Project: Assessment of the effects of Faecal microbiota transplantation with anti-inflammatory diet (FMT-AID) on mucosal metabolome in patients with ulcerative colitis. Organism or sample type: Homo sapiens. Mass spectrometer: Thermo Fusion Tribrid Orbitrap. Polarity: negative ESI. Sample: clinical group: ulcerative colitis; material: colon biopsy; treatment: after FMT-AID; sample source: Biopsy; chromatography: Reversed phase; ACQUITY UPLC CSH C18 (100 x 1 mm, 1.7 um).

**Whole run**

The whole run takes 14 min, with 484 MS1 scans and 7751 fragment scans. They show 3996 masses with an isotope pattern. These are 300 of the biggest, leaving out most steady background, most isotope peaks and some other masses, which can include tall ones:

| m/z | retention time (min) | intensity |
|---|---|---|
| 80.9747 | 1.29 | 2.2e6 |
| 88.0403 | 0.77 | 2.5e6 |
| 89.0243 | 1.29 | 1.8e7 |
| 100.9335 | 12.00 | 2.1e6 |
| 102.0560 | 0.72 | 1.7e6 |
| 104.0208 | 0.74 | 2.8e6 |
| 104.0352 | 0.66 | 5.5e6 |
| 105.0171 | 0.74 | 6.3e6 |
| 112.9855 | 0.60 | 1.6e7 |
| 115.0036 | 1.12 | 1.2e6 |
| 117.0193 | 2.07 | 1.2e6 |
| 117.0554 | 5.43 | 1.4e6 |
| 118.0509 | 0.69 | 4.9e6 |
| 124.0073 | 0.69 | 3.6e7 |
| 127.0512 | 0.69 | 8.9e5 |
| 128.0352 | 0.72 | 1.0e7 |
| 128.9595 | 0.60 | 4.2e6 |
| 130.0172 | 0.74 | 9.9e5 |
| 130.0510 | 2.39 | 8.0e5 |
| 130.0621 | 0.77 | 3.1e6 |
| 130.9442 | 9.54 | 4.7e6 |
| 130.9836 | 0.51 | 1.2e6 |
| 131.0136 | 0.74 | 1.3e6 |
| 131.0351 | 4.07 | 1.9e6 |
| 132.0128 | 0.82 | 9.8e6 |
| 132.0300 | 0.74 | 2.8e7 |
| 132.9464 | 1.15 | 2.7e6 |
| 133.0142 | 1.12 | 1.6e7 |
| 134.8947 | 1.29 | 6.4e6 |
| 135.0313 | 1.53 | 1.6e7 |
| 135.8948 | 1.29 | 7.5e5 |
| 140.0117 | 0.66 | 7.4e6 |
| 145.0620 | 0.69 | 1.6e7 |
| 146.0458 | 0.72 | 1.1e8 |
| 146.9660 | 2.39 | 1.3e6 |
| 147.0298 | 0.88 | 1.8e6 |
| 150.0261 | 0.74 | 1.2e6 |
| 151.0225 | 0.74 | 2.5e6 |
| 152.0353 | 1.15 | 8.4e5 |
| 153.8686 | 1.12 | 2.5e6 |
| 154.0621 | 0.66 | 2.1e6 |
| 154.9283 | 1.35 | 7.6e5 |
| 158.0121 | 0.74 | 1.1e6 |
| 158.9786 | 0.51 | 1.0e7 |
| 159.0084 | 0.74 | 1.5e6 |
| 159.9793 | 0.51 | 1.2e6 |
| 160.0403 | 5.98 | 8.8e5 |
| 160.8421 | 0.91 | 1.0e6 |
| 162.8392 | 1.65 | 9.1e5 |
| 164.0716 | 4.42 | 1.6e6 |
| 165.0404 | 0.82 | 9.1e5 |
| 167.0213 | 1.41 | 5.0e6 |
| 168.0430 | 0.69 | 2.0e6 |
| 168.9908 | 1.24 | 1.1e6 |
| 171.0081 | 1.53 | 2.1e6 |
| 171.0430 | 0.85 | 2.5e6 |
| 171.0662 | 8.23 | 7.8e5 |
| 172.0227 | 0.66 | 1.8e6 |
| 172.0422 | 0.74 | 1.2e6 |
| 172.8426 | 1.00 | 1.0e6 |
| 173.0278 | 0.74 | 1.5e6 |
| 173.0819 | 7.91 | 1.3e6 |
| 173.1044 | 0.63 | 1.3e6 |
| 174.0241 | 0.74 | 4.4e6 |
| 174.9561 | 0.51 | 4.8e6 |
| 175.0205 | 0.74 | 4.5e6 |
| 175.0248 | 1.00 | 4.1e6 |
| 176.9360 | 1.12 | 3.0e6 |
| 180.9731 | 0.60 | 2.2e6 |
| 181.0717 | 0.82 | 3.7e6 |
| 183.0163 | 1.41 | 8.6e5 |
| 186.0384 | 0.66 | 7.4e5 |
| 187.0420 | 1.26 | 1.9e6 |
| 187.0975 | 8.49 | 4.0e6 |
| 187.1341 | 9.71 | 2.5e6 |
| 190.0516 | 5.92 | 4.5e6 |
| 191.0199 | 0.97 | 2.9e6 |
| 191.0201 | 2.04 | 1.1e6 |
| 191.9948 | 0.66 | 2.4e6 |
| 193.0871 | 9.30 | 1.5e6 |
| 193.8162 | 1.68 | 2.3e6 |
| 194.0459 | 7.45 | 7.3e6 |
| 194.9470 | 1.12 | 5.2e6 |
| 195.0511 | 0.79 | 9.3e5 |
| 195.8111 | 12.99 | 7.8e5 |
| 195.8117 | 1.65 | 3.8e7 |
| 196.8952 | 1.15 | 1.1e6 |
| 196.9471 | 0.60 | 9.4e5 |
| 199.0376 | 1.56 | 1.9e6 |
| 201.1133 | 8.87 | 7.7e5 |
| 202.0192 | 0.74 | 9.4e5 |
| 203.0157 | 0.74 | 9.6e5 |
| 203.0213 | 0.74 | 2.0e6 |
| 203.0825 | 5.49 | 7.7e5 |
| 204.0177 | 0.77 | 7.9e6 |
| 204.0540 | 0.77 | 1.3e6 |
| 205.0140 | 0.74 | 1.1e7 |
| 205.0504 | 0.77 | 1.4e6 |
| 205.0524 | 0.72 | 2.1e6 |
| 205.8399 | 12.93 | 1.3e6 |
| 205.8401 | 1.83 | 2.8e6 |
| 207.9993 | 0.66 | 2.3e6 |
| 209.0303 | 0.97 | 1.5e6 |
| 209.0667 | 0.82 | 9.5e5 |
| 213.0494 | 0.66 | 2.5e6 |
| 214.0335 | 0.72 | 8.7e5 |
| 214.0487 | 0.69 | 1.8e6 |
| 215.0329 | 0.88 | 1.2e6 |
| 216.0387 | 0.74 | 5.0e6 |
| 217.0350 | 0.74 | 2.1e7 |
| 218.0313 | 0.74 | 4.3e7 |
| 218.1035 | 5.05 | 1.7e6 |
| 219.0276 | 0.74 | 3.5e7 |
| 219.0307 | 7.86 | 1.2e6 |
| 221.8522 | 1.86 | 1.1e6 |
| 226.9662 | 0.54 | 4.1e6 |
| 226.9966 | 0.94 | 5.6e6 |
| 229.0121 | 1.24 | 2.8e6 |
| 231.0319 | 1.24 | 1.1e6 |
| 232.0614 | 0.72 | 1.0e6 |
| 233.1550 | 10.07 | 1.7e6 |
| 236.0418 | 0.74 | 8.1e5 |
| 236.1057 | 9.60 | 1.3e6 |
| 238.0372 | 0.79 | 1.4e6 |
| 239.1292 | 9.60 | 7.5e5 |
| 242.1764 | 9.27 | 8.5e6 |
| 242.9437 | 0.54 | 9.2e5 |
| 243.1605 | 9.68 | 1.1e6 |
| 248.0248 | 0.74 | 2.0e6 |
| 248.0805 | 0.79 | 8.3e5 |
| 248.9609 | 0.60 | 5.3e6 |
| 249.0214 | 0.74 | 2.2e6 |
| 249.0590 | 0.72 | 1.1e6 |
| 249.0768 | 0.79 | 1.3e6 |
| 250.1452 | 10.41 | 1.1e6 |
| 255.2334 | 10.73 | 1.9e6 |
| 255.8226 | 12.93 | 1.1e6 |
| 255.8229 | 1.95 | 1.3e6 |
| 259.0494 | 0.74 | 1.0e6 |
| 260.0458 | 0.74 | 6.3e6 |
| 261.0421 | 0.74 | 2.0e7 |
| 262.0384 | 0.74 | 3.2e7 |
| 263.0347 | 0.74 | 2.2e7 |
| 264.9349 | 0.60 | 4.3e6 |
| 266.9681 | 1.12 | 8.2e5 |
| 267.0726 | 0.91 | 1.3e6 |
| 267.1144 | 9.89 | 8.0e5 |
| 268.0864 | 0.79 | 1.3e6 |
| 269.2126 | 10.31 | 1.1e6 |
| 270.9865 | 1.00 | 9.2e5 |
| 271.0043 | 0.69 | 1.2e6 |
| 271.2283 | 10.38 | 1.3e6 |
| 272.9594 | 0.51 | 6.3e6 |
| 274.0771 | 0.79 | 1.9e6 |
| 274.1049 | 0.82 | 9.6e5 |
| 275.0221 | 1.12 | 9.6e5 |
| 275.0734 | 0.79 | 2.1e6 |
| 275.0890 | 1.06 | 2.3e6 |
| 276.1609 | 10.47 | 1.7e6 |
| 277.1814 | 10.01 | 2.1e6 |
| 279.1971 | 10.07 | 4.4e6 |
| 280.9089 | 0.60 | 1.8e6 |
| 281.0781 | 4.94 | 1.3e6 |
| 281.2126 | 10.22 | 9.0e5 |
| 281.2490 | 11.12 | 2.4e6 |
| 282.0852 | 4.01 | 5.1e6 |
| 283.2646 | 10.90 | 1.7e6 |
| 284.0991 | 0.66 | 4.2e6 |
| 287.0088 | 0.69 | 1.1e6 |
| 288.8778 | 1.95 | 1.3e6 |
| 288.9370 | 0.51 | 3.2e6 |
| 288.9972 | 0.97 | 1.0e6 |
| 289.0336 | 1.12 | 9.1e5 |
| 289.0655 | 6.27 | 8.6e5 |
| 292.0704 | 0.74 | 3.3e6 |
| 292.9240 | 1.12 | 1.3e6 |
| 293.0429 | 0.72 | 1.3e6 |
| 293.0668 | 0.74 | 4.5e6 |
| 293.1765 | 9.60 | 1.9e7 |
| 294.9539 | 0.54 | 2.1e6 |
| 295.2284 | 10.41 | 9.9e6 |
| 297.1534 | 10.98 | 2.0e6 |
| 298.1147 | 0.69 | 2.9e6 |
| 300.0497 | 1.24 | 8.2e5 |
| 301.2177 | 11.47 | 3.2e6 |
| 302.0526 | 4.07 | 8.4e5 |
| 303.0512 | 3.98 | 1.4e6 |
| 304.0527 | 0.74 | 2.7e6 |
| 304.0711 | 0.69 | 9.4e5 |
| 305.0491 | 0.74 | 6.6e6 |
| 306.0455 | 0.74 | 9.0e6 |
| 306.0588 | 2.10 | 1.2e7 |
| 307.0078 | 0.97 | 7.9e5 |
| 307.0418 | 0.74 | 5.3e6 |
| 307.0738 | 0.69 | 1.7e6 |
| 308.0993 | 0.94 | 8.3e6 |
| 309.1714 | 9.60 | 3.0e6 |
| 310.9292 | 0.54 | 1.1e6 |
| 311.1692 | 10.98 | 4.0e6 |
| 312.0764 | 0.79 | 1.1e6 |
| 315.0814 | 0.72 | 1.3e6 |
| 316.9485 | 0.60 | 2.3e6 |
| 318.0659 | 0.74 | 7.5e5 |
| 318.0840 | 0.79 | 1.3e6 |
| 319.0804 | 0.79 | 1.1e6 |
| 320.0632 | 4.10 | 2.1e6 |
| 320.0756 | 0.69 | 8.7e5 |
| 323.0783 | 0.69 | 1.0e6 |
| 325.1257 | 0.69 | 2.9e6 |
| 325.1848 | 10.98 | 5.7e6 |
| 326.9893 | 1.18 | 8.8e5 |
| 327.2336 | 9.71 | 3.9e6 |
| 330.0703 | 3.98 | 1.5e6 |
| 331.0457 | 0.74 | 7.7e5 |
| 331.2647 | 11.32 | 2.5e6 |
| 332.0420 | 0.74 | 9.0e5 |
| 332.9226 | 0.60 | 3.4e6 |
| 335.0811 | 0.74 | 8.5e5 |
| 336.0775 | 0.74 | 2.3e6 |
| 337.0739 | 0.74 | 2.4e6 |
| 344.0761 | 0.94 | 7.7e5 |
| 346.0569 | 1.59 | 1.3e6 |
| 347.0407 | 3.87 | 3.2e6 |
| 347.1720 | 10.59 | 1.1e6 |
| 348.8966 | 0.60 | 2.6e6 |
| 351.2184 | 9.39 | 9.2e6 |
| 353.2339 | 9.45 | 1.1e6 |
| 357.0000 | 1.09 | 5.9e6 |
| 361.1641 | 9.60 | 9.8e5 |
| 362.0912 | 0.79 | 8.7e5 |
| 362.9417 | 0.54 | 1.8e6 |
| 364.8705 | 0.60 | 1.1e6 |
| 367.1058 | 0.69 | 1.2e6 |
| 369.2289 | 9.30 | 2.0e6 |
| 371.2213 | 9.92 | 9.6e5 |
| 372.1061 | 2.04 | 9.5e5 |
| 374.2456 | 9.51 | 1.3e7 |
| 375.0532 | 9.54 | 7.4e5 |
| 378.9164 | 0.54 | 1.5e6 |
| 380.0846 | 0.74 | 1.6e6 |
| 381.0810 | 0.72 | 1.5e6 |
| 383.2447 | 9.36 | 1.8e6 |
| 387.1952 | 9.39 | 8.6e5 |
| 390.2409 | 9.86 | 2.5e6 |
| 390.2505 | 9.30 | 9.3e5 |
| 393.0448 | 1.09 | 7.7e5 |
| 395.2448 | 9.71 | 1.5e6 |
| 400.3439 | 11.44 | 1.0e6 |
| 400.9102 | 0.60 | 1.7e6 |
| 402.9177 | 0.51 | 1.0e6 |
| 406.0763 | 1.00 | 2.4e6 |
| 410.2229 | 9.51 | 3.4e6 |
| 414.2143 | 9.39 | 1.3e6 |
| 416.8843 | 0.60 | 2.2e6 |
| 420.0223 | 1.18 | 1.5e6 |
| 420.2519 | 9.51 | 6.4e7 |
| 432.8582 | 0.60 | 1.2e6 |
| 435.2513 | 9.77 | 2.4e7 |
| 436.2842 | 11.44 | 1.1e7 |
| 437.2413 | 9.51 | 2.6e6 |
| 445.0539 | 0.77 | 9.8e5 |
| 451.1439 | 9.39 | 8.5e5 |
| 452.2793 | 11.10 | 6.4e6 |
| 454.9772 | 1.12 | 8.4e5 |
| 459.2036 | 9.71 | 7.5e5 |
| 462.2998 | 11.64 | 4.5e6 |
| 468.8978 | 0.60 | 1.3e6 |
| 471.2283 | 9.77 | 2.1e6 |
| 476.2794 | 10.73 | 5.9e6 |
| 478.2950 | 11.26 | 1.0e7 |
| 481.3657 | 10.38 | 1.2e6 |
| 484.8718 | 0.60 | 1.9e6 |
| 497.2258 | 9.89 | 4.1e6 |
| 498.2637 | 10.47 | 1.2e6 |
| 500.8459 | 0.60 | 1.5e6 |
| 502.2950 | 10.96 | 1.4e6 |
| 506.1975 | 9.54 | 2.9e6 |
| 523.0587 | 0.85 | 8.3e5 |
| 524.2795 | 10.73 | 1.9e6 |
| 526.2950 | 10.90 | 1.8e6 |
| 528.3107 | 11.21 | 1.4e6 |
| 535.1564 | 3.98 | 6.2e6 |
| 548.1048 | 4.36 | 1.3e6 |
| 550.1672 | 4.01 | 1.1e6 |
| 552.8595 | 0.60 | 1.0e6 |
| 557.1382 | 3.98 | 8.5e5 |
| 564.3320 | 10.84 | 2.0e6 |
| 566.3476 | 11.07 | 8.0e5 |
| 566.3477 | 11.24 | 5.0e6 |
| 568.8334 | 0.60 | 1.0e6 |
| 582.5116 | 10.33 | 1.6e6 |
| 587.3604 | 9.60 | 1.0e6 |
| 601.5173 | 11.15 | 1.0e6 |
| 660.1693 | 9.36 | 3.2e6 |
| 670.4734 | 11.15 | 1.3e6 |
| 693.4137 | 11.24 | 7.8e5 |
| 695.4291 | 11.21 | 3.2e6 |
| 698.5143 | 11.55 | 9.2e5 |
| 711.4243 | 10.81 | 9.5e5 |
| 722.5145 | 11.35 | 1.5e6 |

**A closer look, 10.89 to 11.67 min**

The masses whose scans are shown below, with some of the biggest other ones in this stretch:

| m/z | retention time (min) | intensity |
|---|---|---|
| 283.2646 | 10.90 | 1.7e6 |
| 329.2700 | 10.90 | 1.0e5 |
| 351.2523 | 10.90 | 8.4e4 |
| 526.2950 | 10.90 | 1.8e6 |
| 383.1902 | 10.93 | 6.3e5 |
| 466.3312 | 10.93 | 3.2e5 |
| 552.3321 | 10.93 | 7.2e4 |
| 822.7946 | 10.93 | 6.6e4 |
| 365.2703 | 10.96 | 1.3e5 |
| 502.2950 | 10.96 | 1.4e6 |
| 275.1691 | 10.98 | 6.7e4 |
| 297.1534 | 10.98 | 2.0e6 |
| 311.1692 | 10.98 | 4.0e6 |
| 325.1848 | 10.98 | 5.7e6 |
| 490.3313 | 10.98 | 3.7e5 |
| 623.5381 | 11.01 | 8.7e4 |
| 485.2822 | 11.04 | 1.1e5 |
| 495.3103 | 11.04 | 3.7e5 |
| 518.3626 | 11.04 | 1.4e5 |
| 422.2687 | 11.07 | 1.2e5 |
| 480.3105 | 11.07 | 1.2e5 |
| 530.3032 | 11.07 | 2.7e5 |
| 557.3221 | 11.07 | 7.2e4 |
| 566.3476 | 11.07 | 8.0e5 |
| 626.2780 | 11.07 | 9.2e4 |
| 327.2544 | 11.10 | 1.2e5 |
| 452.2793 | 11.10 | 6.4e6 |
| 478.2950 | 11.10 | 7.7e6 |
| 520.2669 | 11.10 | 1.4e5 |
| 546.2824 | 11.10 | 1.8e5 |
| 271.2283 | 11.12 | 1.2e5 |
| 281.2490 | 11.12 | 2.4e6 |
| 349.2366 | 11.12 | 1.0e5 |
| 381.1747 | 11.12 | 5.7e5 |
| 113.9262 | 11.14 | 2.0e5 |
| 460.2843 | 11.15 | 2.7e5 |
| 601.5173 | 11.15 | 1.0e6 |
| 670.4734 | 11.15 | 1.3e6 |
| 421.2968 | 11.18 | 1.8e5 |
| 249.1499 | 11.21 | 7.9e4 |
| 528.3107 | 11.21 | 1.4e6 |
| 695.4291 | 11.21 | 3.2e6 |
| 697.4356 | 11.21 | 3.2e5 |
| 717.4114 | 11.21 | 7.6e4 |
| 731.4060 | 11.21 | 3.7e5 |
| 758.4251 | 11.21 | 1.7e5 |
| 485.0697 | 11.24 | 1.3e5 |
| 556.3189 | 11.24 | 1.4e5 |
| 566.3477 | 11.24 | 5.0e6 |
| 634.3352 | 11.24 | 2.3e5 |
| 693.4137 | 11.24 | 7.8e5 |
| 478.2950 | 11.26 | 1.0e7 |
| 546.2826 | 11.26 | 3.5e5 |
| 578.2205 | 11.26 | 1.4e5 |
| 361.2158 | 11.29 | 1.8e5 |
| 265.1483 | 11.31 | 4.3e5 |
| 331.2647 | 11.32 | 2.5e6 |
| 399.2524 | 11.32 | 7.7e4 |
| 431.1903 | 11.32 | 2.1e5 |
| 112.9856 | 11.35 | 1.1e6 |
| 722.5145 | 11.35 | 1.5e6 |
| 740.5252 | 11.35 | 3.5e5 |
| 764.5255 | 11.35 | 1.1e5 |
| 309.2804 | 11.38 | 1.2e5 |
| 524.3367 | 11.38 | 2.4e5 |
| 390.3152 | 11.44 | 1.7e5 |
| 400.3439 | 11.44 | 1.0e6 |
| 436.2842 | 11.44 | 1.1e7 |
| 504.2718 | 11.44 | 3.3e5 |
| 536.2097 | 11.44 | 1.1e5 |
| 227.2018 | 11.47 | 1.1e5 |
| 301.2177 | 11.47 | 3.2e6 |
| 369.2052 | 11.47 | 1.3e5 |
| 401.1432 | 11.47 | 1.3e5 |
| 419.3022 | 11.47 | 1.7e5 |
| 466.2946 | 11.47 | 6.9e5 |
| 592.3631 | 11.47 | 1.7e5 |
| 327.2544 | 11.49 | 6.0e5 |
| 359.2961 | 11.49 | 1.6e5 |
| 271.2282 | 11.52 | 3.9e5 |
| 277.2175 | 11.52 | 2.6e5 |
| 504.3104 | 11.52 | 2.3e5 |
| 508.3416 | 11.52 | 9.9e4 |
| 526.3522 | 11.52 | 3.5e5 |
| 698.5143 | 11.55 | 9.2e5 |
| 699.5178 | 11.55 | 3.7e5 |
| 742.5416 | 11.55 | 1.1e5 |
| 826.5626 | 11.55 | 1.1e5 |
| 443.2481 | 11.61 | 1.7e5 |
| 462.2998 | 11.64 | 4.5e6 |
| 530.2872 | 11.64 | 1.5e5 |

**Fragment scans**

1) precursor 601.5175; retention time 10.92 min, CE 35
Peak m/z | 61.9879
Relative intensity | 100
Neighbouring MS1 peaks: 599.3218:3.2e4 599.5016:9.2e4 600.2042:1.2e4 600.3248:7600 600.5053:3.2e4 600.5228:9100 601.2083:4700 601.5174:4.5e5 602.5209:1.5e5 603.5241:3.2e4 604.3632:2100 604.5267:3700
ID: Level 4: C34H69N2O6-.

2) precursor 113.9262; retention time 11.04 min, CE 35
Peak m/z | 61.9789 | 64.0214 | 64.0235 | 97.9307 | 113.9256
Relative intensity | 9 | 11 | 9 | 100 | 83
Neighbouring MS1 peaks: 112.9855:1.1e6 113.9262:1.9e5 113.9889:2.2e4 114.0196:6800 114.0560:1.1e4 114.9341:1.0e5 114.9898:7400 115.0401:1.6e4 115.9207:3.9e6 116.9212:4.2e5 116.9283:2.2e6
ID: Reads as inorganic or metal-containing ion. (p = 0.65)

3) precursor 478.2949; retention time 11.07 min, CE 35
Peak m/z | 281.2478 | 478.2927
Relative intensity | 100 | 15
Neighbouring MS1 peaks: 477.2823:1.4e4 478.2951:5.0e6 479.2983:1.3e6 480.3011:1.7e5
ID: A weak lead: LPE 18:1, C23H46NO7P, [M-H]-. (p = 0.56).
Assigned peaks: m/z 478.2927 C23H45NO7P- (precursor) | m/z 281.2478 C18H33O2-

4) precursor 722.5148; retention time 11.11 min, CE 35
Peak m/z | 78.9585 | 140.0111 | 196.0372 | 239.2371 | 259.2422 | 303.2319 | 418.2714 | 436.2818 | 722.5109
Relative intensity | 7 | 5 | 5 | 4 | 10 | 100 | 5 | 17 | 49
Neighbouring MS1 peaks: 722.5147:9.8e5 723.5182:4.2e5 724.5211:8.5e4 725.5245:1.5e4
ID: Likely formula C41H74NO7P ([M-H]-, ion C41H73NO7P-). (p = 1.00). Likely class: Glycerophospholipids.
Assigned peaks: m/z 722.5109 C41H73NO7P- (precursor) | m/z 436.2818 C21H43NO6P- | m/z 418.2714 C21H41NO5P- | m/z 303.2319 C20H31O2- | m/z 259.2422 C19H31- | m/z 239.2371 C16H31O- | m/z 196.0372 C5H11NO5P- | m/z 140.0111 C2H7NO4P- | m/z 78.9585 O3P-

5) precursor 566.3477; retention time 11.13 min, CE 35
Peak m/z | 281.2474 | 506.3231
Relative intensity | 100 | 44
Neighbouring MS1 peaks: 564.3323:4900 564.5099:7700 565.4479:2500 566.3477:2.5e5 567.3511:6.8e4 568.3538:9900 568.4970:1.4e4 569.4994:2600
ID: [M+HCOO]- of LPC 18:1, C26H52NO7P (rule-based lipid annotation).
Assigned peaks: m/z 506.3231 C25H49NO7P- | m/z 281.2474 C18H33O2-

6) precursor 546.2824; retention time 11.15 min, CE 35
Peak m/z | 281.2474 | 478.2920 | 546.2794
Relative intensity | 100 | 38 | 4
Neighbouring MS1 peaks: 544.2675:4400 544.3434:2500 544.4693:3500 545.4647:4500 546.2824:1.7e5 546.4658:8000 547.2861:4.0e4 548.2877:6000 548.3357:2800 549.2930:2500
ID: Elutes with scan 3, and the two masses fit one molecule, C23H46NO7P, as [M-H]- there and [M-H+HCOONa]- here. So this ion is probably C24H46NNaO9P-.
Assigned peaks: m/z 546.2794 C24H46NNaO9P- (precursor) | m/z 478.2920 C23H45NO7P- | m/z 281.2474 C18H33O2-

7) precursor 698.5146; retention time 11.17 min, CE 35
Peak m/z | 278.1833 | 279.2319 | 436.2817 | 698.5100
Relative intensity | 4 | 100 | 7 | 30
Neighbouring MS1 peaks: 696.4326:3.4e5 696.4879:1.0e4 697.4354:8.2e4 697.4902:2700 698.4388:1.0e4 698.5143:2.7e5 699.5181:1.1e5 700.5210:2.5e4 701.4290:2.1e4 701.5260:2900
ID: Likely formula C39H74NO7P ([M-H]-, ion C39H73NO7P-). (p = 1.00).
Assigned peaks: m/z 698.5100 C39H73NO7P- (precursor) | m/z 436.2817 C21H43NO6P- | m/z 279.2319 C18H31O2-

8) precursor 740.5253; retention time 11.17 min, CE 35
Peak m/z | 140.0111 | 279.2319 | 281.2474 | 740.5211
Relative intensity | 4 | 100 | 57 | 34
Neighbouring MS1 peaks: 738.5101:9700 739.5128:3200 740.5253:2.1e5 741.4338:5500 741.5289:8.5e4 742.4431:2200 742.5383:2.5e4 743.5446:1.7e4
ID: Level 3: PE 18:1_18:2 | C41H76NO8P | [M-H]-.
Assigned peaks: m/z 740.5211 C41H75NO8P- (precursor) | m/z 281.2474 C18H33O2- | m/z 279.2319 C18H31O2- | m/z 140.0111 C2H7NO4P-

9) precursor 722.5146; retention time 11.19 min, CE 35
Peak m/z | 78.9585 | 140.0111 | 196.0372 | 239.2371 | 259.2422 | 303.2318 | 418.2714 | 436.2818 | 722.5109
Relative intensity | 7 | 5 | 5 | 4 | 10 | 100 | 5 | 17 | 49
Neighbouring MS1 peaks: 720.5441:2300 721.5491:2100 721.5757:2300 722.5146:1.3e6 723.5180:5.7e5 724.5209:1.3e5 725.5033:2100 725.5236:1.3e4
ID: Likely formula C41H74NO7P ([M-H]-, ion C41H73NO7P-). (p = 1.00). Likely class: Glycerophospholipids.
Assigned peaks: m/z 722.5109 C41H73NO7P- (precursor) | m/z 436.2818 C21H43NO6P- | m/z 418.2714 C21H41NO5P- | m/z 303.2318 C20H31O2- | m/z 259.2422 C19H31- | m/z 239.2371 C16H31O- | m/z 196.0372 C5H11NO5P- | m/z 140.0111 C2H7NO4P- | m/z 78.9585 O3P-

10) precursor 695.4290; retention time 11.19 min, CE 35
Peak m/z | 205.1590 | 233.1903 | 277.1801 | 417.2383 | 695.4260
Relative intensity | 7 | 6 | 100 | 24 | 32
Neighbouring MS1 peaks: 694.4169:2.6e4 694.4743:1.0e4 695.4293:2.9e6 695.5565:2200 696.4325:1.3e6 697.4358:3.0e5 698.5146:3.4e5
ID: Composition C40H59N2O8-; not identified further. (p = 1.00).
Assigned peaks: m/z 695.4260 C40H59N2O8- (precursor) | m/z 417.2383 C23H33N2O5- | m/z 277.1801 C17H25O3- | m/z 233.1903 C16H25O- | m/z 205.1590 C14H21O-

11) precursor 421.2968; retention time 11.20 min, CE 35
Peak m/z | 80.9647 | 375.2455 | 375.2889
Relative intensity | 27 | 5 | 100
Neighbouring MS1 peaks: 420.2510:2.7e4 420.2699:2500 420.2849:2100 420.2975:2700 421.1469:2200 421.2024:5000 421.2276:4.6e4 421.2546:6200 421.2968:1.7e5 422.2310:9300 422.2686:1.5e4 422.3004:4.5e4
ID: Composition C25H41O5-; not identified further. (p = 0.96).
Assigned peaks: m/z 375.2889 C24H39O3-

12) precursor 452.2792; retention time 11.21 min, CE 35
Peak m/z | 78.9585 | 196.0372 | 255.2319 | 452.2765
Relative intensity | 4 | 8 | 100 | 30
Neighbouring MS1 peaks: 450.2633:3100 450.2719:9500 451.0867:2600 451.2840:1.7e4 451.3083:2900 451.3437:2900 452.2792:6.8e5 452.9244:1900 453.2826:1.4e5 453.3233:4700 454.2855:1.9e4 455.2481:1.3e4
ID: [M-H]- of LPE 16:0, C21H44NO7P (rule-based lipid annotation).
Assigned peaks: m/z 452.2765 C21H43NO7P- (precursor) | m/z 255.2319 C16H31O2- | m/z 196.0372 C5H11NO5P- | m/z 78.9585 O3P-

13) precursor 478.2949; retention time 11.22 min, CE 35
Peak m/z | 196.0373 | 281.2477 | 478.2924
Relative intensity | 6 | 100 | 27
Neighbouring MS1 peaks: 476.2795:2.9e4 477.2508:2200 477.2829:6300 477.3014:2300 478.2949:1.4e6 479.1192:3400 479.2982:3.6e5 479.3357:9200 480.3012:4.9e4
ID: lysophosphatidylethanolamine; LPE 18:1; C23H46NO7P; [M-H]-.
Assigned peaks: m/z 478.2924 C23H45NO7P- (precursor) | m/z 281.2477 C18H33O2- | m/z 196.0373 C5H11NO5P-

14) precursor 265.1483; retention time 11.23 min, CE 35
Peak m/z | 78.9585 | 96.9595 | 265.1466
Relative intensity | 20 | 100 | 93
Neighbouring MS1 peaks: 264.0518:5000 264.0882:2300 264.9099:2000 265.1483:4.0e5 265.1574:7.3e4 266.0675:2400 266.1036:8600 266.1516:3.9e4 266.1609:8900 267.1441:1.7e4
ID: [M-H]- of C12H26O4S: Dodecyl sulfate, CCCCCCCCCCCCOS(=O)(=O)O, or an isomer much like it. (p = 0.90). Likely class: Organic sulfuric acids and derivatives.
Assigned peaks: m/z 265.1466 C12H25O4S- (precursor) | m/z 96.9595 HO4S-

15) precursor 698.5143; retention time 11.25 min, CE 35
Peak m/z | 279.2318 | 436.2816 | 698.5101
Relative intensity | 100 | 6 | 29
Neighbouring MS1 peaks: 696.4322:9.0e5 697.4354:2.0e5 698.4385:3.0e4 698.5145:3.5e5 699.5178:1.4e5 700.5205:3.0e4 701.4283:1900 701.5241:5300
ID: Likely formula C39H74NO7P ([M-H]-, ion C39H73NO7P-). (p = 1.00). Likely class: Glycerophospholipids.
Assigned peaks: m/z 698.5101 C39H73NO7P- (precursor) | m/z 436.2816 C21H43NO6P- | m/z 279.2318 C18H31O2-

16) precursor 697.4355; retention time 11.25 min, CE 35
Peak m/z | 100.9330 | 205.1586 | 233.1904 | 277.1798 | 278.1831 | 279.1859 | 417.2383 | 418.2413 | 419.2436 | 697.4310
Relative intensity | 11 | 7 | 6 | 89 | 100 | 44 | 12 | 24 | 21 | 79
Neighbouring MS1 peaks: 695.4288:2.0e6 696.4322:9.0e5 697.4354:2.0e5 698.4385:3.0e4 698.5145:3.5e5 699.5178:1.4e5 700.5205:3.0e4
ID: Ion formula probably C40H59N2O8-. The selected precursor is its M+2 isotope peak. (p = 0.71)

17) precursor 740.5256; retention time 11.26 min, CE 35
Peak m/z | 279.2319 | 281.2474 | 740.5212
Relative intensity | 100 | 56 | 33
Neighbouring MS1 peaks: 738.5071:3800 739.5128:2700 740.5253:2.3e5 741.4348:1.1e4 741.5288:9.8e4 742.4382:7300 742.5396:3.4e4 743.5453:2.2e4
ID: [M-H]- of PE 18:1_18:2, C41H76NO8P (rule-based lipid annotation). Double-bond positions are not determined.
Assigned peaks: m/z 740.5212 C41H75NO8P- (precursor) | m/z 281.2474 C18H33O2- | m/z 279.2319 C18H31O2-

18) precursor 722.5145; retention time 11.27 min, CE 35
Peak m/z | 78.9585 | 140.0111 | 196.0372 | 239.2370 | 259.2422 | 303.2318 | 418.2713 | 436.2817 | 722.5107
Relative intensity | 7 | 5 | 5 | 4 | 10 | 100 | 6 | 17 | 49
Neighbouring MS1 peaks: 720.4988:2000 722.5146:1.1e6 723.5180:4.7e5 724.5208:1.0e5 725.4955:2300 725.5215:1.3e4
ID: Likely formula C41H74NO7P ([M-H]-, ion C41H73NO7P-). (p = 1.00). Likely class: Glycerophospholipids.
Assigned peaks: m/z 722.5107 C41H73NO7P- (precursor) | m/z 436.2817 C21H43NO6P- | m/z 418.2713 C21H41NO5P- | m/z 303.2318 C20H31O2- | m/z 259.2422 C19H31- | m/z 239.2370 C16H31O- | m/z 196.0372 C5H11NO5P- | m/z 140.0111 C2H7NO4P- | m/z 78.9585 O3P-

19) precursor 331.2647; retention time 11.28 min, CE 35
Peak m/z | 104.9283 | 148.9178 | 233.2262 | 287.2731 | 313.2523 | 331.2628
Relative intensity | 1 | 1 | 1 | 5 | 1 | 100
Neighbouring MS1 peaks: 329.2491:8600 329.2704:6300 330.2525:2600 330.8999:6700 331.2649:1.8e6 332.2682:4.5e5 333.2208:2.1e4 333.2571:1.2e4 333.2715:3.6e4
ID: Composition C22H35O2-; not identified further. (p = 1.00).
Assigned peaks: m/z 331.2628 C22H35O2- (precursor) | m/z 313.2523 C22H33O- | m/z 287.2731 C21H35- | m/z 233.2262 C17H29-

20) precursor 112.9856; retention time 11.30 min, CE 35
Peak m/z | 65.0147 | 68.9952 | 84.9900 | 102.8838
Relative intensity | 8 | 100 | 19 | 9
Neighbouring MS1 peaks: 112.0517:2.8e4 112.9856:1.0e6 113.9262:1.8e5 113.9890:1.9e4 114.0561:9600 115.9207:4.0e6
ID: Likely formula C2HF3O2 ([M-H]-, ion C2F3O2-). (p = 0.98). Likely class: Carboxylic acids and derivatives.
Assigned peaks: m/z 84.9900 CF3O- | m/z 68.9952 CF3-
Ranked candidates for C2HF3O2 [M-H]-: Trifluoroacetic acid, O=C(O)C(F)(F)F: 41% | 2,2-difluoro-2-hydroxyacetyl fluoride, O=C(F)C(O)(F)F: 24% | other: 35%

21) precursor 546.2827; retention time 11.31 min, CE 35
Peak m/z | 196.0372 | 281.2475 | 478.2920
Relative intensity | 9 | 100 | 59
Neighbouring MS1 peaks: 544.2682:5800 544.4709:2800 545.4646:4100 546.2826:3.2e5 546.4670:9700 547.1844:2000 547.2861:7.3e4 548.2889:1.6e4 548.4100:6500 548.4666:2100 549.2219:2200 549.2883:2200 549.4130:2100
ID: Appears at about the same time as scan 13, and the two masses fit one molecule, C23H46NO7P, as [M-H]- there and [M-H+HCOONa]- here. So this ion is probably C24H46NNaO9P-.
Assigned peaks: m/z 478.2920 C23H45NO7P- | m/z 281.2475 C18H33O2-

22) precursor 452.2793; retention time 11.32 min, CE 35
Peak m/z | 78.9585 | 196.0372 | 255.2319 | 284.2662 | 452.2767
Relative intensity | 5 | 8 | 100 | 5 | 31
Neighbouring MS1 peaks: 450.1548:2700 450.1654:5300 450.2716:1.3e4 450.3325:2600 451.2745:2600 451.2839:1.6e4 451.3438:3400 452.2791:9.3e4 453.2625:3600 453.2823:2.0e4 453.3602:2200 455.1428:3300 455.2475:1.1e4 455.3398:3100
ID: lysophosphatidylethanolamine; LPE 16:0; C21H44NO7P; [M-H]-.
Assigned peaks: m/z 452.2767 C21H43NO7P- (precursor) | m/z 255.2319 C16H31O2- | m/z 196.0372 C5H11NO5P- | m/z 78.9585 O3P-

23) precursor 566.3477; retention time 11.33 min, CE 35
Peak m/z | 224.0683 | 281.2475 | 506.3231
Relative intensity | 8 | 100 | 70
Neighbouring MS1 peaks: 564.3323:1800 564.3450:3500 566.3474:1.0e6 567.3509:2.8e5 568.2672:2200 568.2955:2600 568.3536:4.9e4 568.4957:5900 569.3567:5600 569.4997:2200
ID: Lipid: LPC 18:1 (C26H52NO7P, [M+HCOO]-).
Assigned peaks: m/z 506.3231 C25H49NO7P- | m/z 281.2475 C18H33O2- | m/z 224.0683 C7H15NO5P-

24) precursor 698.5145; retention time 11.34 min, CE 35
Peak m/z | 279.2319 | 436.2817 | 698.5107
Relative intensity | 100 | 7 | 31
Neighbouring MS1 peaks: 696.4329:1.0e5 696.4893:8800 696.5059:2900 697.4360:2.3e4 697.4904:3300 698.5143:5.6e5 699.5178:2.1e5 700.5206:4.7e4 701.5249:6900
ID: Likely formula C39H74NO7P ([M-H]-, ion C39H73NO7P-). (p = 1.00). Likely class: Glycerophospholipids.
Assigned peaks: m/z 698.5107 C39H73NO7P- (precursor) | m/z 436.2817 C21H43NO6P- | m/z 279.2319 C18H31O2-

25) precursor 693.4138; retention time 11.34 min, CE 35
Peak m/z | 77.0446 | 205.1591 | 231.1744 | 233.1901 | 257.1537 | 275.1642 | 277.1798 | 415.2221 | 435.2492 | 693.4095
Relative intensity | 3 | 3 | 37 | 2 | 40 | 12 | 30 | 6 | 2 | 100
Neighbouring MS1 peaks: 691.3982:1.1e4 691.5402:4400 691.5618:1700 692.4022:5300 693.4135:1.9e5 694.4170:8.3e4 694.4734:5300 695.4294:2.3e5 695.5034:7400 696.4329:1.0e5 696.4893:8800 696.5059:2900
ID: Likely formula C40H58N2O8 ([M-H]-, ion C40H57N2O8-). (p = 0.97).
Assigned peaks: m/z 693.4095 C40H57N2O8- (precursor) | m/z 435.2492 C23H35N2O6- | m/z 415.2221 C23H31N2O5- | m/z 277.1798 C17H25O3- | m/z 275.1642 C17H23O3- | m/z 257.1537 C17H21O2- | m/z 233.1901 C16H25O- | m/z 231.1744 C16H23O- | m/z 205.1591 C14H21O-
Ranked candidates for C40H58N2O8 [M-H]-: CC(C)(C)c1cc(C=CC(=O)OCCNC(=O)C(=O)NCCOC(=O)CCc2cc(C(C)(C)C)c(O)c(C(C)(C)C)c2)cc(C(C)(C)C)c1O (in silico): 22% | other: 78%

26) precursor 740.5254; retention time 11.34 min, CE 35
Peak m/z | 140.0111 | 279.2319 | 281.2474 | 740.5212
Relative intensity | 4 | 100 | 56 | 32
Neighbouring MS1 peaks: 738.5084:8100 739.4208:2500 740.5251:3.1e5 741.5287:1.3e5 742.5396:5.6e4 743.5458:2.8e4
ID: [M-H]- of PE 18:1_18:2, C41H76NO8P (rule-based lipid annotation). Double-bond positions are not determined.
Assigned peaks: m/z 740.5212 C41H75NO8P- (precursor) | m/z 281.2474 C18H33O2- | m/z 279.2319 C18H31O2- | m/z 140.0111 C2H7NO4P-

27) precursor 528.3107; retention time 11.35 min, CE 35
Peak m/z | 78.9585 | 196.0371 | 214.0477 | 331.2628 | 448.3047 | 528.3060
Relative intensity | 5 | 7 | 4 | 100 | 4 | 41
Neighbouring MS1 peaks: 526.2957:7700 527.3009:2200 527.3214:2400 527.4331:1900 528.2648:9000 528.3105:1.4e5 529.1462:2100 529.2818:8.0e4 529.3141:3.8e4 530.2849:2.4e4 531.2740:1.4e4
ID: LPE 22:4, C27H48NO7P, [M-H]-; lysophosphatidylethanolamine by its class-specific fragments.
Assigned peaks: m/z 528.3060 C27H47NO7P- (precursor) | m/z 331.2628 C22H35O2- | m/z 214.0477 C5H13NO6P- | m/z 196.0371 C5H11NO5P- | m/z 78.9585 O3P-

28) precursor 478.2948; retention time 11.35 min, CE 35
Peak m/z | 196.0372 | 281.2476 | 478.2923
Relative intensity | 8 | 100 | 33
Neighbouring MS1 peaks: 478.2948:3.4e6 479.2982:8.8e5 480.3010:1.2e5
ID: Fragments are those of a lysophosphatidylethanolamine. Mass fits LPE 18:1, C23H46NO7P, as [M-H]-.
Assigned peaks: m/z 478.2923 C23H45NO7P- (precursor) | m/z 281.2476 C18H33O2- | m/z 196.0372 C5H11NO5P-

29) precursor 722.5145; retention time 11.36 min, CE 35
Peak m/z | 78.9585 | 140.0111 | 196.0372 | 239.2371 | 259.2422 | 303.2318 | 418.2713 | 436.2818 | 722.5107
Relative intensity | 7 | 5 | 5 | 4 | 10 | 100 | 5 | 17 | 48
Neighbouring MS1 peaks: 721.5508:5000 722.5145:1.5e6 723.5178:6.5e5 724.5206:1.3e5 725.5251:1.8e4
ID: Likely formula C41H74NO7P ([M-H]-, ion C41H73NO7P-). (p = 1.00).
Assigned peaks: m/z 722.5107 C41H73NO7P- (precursor) | m/z 436.2818 C21H43NO6P- | m/z 418.2713 C21H41NO5P- | m/z 303.2318 C20H31O2- | m/z 259.2422 C19H31- | m/z 239.2371 C16H31O- | m/z 196.0372 C5H11NO5P- | m/z 140.0111 C2H7NO4P- | m/z 78.9585 O3P-

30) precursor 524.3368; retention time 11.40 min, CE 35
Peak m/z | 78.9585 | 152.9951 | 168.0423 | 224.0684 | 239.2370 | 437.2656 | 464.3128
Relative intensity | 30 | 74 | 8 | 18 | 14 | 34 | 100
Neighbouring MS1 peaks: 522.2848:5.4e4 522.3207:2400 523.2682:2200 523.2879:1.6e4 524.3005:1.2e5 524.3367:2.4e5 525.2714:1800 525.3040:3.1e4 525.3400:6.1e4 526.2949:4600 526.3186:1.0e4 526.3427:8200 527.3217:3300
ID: Composition C25H51NO8P-; not identified further. (p = 0.99).
Assigned peaks: m/z 464.3128 C23H47NO6P- | m/z 437.2656 C21H42O7P- | m/z 239.2370 C16H31O- | m/z 224.0684 C7H15NO5P- | m/z 168.0423 C4H11NO4P- | m/z 152.9951 C3H6O5P- | m/z 78.9585 O3P-

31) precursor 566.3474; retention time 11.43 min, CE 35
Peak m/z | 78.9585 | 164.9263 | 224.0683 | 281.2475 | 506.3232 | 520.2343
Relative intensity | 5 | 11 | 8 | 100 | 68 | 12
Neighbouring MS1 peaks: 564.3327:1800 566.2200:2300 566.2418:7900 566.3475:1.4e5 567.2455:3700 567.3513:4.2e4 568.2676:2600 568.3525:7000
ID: Level 3: LPC 18:1 | C26H52NO7P | [M+HCOO]-.
Assigned peaks: m/z 506.3232 C25H49NO7P- | m/z 281.2475 C18H33O2- | m/z 224.0683 C7H15NO5P- | m/z 78.9585 O3P-

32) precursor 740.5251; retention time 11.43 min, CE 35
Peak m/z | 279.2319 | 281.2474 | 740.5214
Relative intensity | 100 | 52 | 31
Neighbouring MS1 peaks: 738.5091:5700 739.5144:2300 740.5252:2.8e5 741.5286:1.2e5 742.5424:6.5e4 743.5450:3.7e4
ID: [M-H]- of PE 18:1_18:2, C41H76NO8P (rule-based lipid annotation). Double-bond positions are not determined.
Assigned peaks: m/z 740.5214 C41H75NO8P- (precursor) | m/z 281.2474 C18H33O2- | m/z 279.2319 C18H31O2-

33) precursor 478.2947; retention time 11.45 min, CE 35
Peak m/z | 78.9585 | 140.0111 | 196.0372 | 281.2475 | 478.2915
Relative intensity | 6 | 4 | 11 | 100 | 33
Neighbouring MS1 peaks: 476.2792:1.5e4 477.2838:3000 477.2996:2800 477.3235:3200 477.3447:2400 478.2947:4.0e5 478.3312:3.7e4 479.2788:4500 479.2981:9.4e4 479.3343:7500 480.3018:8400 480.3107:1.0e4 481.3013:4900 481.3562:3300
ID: [M-H]- of LPE 18:1, C23H46NO7P (rule-based lipid annotation).
Assigned peaks: m/z 478.2915 C23H45NO7P- (precursor) | m/z 281.2475 C18H33O2- | m/z 196.0372 C5H11NO5P- | m/z 140.0111 C2H7NO4P- | m/z 78.9585 O3P-

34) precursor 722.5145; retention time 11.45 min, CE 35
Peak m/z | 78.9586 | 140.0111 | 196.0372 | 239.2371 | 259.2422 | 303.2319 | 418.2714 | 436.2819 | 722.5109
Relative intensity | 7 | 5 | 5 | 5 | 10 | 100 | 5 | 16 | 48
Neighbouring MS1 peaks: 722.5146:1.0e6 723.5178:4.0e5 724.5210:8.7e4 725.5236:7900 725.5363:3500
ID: Likely formula C41H74NO7P ([M-H]-, ion C41H73NO7P-). (p = 1.00).
Assigned peaks: m/z 722.5109 C41H73NO7P- (precursor) | m/z 436.2819 C21H43NO6P- | m/z 418.2714 C21H41NO5P- | m/z 303.2319 C20H31O2- | m/z 259.2422 C19H31- | m/z 239.2371 C16H31O- | m/z 196.0372 C5H11NO5P- | m/z 140.0111 C2H7NO4P- | m/z 78.9586 O3P-

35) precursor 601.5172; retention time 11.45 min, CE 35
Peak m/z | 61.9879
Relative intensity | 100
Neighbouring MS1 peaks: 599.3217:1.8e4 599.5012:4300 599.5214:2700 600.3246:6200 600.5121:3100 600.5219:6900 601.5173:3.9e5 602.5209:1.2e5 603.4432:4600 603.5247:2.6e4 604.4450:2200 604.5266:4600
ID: Level 4: C34H69N2O6-.

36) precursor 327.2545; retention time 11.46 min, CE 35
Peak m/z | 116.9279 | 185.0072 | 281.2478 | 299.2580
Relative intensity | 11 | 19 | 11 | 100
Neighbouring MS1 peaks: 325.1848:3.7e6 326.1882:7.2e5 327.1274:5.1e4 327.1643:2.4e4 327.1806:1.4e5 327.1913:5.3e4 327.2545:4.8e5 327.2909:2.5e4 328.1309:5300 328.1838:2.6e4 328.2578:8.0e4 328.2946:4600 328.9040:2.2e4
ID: Composition C19H35O4-; not identified further. (p = 1.00). Likely class: Fatty Acyls.
Assigned peaks: m/z 299.2580 C18H35O3- | m/z 281.2478 C18H33O2-

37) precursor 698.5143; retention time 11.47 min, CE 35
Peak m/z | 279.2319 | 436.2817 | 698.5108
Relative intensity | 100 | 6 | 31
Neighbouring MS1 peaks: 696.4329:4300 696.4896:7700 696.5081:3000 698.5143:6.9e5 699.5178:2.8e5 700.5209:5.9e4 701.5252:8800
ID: Likely formula C39H74NO7P ([M-H]-, ion C39H73NO7P-). (p = 1.00).
Assigned peaks: m/z 698.5108 C39H73NO7P- (precursor) | m/z 436.2817 C21H43NO6P- | m/z 279.2319 C18H31O2-

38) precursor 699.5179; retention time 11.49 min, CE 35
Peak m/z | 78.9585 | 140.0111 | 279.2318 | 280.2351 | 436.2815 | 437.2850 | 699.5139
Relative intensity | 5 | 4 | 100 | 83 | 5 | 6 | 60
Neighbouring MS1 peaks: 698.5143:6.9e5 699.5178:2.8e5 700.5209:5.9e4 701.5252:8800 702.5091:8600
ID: Probably PE O-34:3, C39H74NO7P, as [M-H]-. The selected precursor is its M+1 isotope peak. (p = 0.90)

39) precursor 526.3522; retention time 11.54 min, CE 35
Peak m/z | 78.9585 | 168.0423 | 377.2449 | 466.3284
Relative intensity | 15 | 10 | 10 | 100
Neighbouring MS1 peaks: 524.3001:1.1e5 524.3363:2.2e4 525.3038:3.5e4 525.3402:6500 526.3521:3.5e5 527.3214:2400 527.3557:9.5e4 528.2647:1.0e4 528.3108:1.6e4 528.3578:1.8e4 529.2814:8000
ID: Composition C25H53NO8P-; not identified further. (p = 0.99).
Assigned peaks: m/z 466.3284 C23H49NO6P- | m/z 377.2449 C19H38O5P- | m/z 168.0423 C4H11NO4P- | m/z 78.9585 O3P-

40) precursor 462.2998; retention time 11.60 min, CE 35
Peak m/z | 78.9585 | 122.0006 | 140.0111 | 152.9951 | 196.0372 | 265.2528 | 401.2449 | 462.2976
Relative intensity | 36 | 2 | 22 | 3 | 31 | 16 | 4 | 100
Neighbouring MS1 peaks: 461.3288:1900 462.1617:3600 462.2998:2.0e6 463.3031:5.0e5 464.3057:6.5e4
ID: Composition C23H45NO6P-; not identified further. (p = 1.00).
Assigned peaks: m/z 462.2976 C23H45NO6P- (precursor) | m/z 401.2449 C21H38O5P- | m/z 265.2528 C18H33O- | m/z 196.0372 C5H11NO5P- | m/z 152.9951 C3H6O5P- | m/z 140.0111 C2H7NO4P- | m/z 122.0006 C2H5NO3P- | m/z 78.9585 O3P-

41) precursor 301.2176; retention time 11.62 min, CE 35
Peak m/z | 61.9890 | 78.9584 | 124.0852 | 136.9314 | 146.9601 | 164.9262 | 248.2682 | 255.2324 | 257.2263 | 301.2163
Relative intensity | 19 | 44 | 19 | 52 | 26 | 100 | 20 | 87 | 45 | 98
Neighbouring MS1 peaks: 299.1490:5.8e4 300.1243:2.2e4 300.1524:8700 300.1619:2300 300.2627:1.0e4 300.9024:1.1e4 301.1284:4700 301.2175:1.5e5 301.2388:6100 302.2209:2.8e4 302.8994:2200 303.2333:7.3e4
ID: Composition C20H29O2-; not identified further. This scan alone may not settle the call. Much of the strong signal is not assigned to this ion.

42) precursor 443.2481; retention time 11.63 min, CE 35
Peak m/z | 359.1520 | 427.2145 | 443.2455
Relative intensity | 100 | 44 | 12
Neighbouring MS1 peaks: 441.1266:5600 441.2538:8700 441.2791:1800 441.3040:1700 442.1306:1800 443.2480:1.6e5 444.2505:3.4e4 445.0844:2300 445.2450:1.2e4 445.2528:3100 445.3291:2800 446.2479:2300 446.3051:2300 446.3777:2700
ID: C23H39O6S- fits the precursor's mass; [M-H]- of C23H40O6S. Structure not assigned.
Assigned peaks: m/z 443.2455 C23H39O6S- (precursor) | m/z 427.2145 C22H35O6S- | m/z 359.1520 C17H27O6S-

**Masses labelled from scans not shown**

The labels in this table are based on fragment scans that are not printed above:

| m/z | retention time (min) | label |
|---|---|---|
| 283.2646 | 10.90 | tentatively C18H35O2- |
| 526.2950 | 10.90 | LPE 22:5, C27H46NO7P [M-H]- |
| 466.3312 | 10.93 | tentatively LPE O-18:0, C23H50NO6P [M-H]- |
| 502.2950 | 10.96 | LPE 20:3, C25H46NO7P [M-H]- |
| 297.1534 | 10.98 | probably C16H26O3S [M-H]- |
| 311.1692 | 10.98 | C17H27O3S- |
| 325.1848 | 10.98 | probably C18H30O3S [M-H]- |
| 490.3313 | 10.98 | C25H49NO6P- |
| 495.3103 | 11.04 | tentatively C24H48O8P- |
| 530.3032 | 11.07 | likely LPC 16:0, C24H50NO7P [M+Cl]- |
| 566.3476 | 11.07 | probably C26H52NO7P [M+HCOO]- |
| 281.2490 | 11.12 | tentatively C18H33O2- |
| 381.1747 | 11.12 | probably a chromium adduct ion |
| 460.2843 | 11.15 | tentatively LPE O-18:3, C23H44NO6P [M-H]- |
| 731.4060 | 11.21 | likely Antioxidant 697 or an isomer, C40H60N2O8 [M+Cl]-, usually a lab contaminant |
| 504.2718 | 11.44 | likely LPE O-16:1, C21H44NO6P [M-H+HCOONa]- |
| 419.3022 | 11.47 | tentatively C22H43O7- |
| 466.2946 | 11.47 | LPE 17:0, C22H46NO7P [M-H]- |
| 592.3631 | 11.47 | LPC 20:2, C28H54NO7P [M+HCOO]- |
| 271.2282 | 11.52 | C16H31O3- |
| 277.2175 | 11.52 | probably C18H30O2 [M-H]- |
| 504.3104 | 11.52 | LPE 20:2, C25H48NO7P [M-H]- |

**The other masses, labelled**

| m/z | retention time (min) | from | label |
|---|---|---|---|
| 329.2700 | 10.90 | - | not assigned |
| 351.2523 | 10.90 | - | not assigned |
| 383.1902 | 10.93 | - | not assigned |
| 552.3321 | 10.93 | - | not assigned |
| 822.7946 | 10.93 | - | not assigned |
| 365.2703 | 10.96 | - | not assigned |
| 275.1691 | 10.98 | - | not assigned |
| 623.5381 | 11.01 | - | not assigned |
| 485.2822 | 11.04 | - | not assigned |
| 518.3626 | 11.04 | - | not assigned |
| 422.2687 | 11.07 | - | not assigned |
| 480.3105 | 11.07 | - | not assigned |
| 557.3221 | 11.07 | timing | probably [M+NO3]- of the molecule that gives 530.3032 (likely LPC 16:0) |
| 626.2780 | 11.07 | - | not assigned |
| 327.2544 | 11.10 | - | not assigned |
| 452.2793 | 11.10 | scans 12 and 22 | LPE 16:0, C21H44NO7P [M-H]- |
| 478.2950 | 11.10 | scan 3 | tentatively LPE 18:1, C23H46NO7P [M-H]- |
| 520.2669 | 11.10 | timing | probably [M-H+HCOONa]- of the molecule that gives 452.2793 (LPE 16:0) |
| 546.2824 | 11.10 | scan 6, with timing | probably [M-H+HCOONa]- of the molecule that gives 478.2950 (tentatively LPE 18:1) |
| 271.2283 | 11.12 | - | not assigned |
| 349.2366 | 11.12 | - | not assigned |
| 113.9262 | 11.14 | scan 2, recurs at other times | probably an inorganic or metal-containing ion (perhaps background, or a peak's tail) |
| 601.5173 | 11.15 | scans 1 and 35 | C34H69N2O6- |
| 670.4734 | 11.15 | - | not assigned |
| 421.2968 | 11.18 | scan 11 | C25H41O5- |
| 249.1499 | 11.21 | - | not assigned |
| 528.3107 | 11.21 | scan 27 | LPE 22:4, C27H48NO7P [M-H]- |
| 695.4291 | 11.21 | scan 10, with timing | probably [M-H]- of the molecule that gives 731.4060 (likely Antioxidant 697 or an isomer), usually a lab contaminant |
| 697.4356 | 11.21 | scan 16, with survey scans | probably an isotope peak of 695.4291 |
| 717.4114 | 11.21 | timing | probably [M+Na-2H]- of the molecule that gives 731.4060 (likely Antioxidant 697 or an isomer), usually a lab contaminant |
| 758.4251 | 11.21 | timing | probably [M+NO3]- of the molecule that gives 731.4060 (likely Antioxidant 697 or an isomer), usually a lab contaminant |
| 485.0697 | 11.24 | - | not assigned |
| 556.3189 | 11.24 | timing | probably [M+Cl]- of the molecule that gives 566.3477 (LPC 18:1) |
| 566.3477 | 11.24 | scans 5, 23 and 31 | LPC 18:1, C26H52NO7P [M+HCOO]- |
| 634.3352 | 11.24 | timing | probably [M+HCOO+HCOONa]- of the molecule that gives 566.3477 (LPC 18:1) |
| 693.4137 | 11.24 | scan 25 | probably C40H58N2O8 [M-H]- |
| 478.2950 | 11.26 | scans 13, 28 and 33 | LPE 18:1, C23H46NO7P [M-H]- |
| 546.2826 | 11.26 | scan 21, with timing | probably [M-H+HCOONa]- of the molecule that gives 478.2950 (LPE 18:1) |
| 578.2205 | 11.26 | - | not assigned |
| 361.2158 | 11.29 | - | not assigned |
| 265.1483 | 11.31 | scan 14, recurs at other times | Dodecyl sulfate or an isomer, C12H26O4S [M-H]-, usually a lab contaminant (perhaps background, or a peak's tail) |
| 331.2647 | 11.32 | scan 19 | C22H35O2- |
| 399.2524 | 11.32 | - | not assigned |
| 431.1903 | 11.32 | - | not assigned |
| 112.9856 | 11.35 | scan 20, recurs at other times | probably C2HF3O2 [M-H]- (perhaps background, or a peak's tail) |
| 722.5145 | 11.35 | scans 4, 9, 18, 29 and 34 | probably C41H74NO7P [M-H]- |
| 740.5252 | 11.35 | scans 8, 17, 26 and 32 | PE 18:1_18:2, C41H76NO8P [M-H]- |
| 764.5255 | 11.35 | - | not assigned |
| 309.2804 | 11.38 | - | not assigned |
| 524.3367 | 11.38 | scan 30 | C25H51NO8P- |
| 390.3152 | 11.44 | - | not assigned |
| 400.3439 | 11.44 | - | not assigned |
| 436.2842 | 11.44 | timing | probably [M-H]- of the molecule that gives 504.2718 (likely LPE O-16:1) |
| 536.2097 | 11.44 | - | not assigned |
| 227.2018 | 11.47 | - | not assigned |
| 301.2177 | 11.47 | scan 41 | probably C20H29O2- (the spectrum may be mixed) |
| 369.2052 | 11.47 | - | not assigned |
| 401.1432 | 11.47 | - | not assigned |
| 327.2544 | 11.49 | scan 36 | C19H35O4- |
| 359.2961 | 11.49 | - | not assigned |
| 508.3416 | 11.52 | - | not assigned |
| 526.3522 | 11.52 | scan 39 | C25H53NO8P- |
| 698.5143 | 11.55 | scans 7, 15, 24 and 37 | probably C39H74NO7P [M-H]- |
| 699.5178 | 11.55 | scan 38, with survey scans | probably an isotope peak of 698.5143 |
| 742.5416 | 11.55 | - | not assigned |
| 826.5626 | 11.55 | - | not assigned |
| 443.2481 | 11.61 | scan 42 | probably C23H40O6S [M-H]- |
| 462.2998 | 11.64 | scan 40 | C23H45NO6P- |
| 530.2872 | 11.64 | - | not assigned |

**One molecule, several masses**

- At 11.07 min, 2 masses probably come from one molecule, likely LPC 16:0 (C24H50NO7P): 530.3032 [M+Cl]- and 557.3221 [M+NO3]-.
- At 11.10 min, 2 masses probably come from one molecule, LPE 16:0 (C21H44NO7P): 452.2793 [M-H]- and 520.2669 [M-H+HCOONa]-.
- At 11.10 min, 2 masses probably come from one molecule, tentatively LPE 18:1 (C23H46NO7P): 478.2950 [M-H]- and 546.2824 [M-H+HCOONa]-.
- At 11.21 min, 4 masses probably come from one molecule, likely Antioxidant 697 or an isomer (C40H60N2O8), usually a lab contaminant: 731.4060 [M+Cl]-, 695.4291 [M-H]-, 758.4251 [M+NO3]- and 717.4114 [M+Na-2H]-.
- At 11.24 min, 3 masses probably come from one molecule, LPC 18:1 (C26H52NO7P): 566.3477 [M+HCOO]-, 556.3189 [M+Cl]- and 634.3352 [M+HCOO+HCOONa]-.
- At 11.26 min, 2 masses probably come from one molecule, LPE 18:1 (C23H46NO7P): 478.2950 [M-H]- and 546.2826 [M-H+HCOONa]-.
- At 11.44 min, 2 masses probably come from one molecule, likely LPE O-16:1 (C21H44NO6P): 504.2718 [M-H+HCOONa]- and 436.2842 [M-H]-.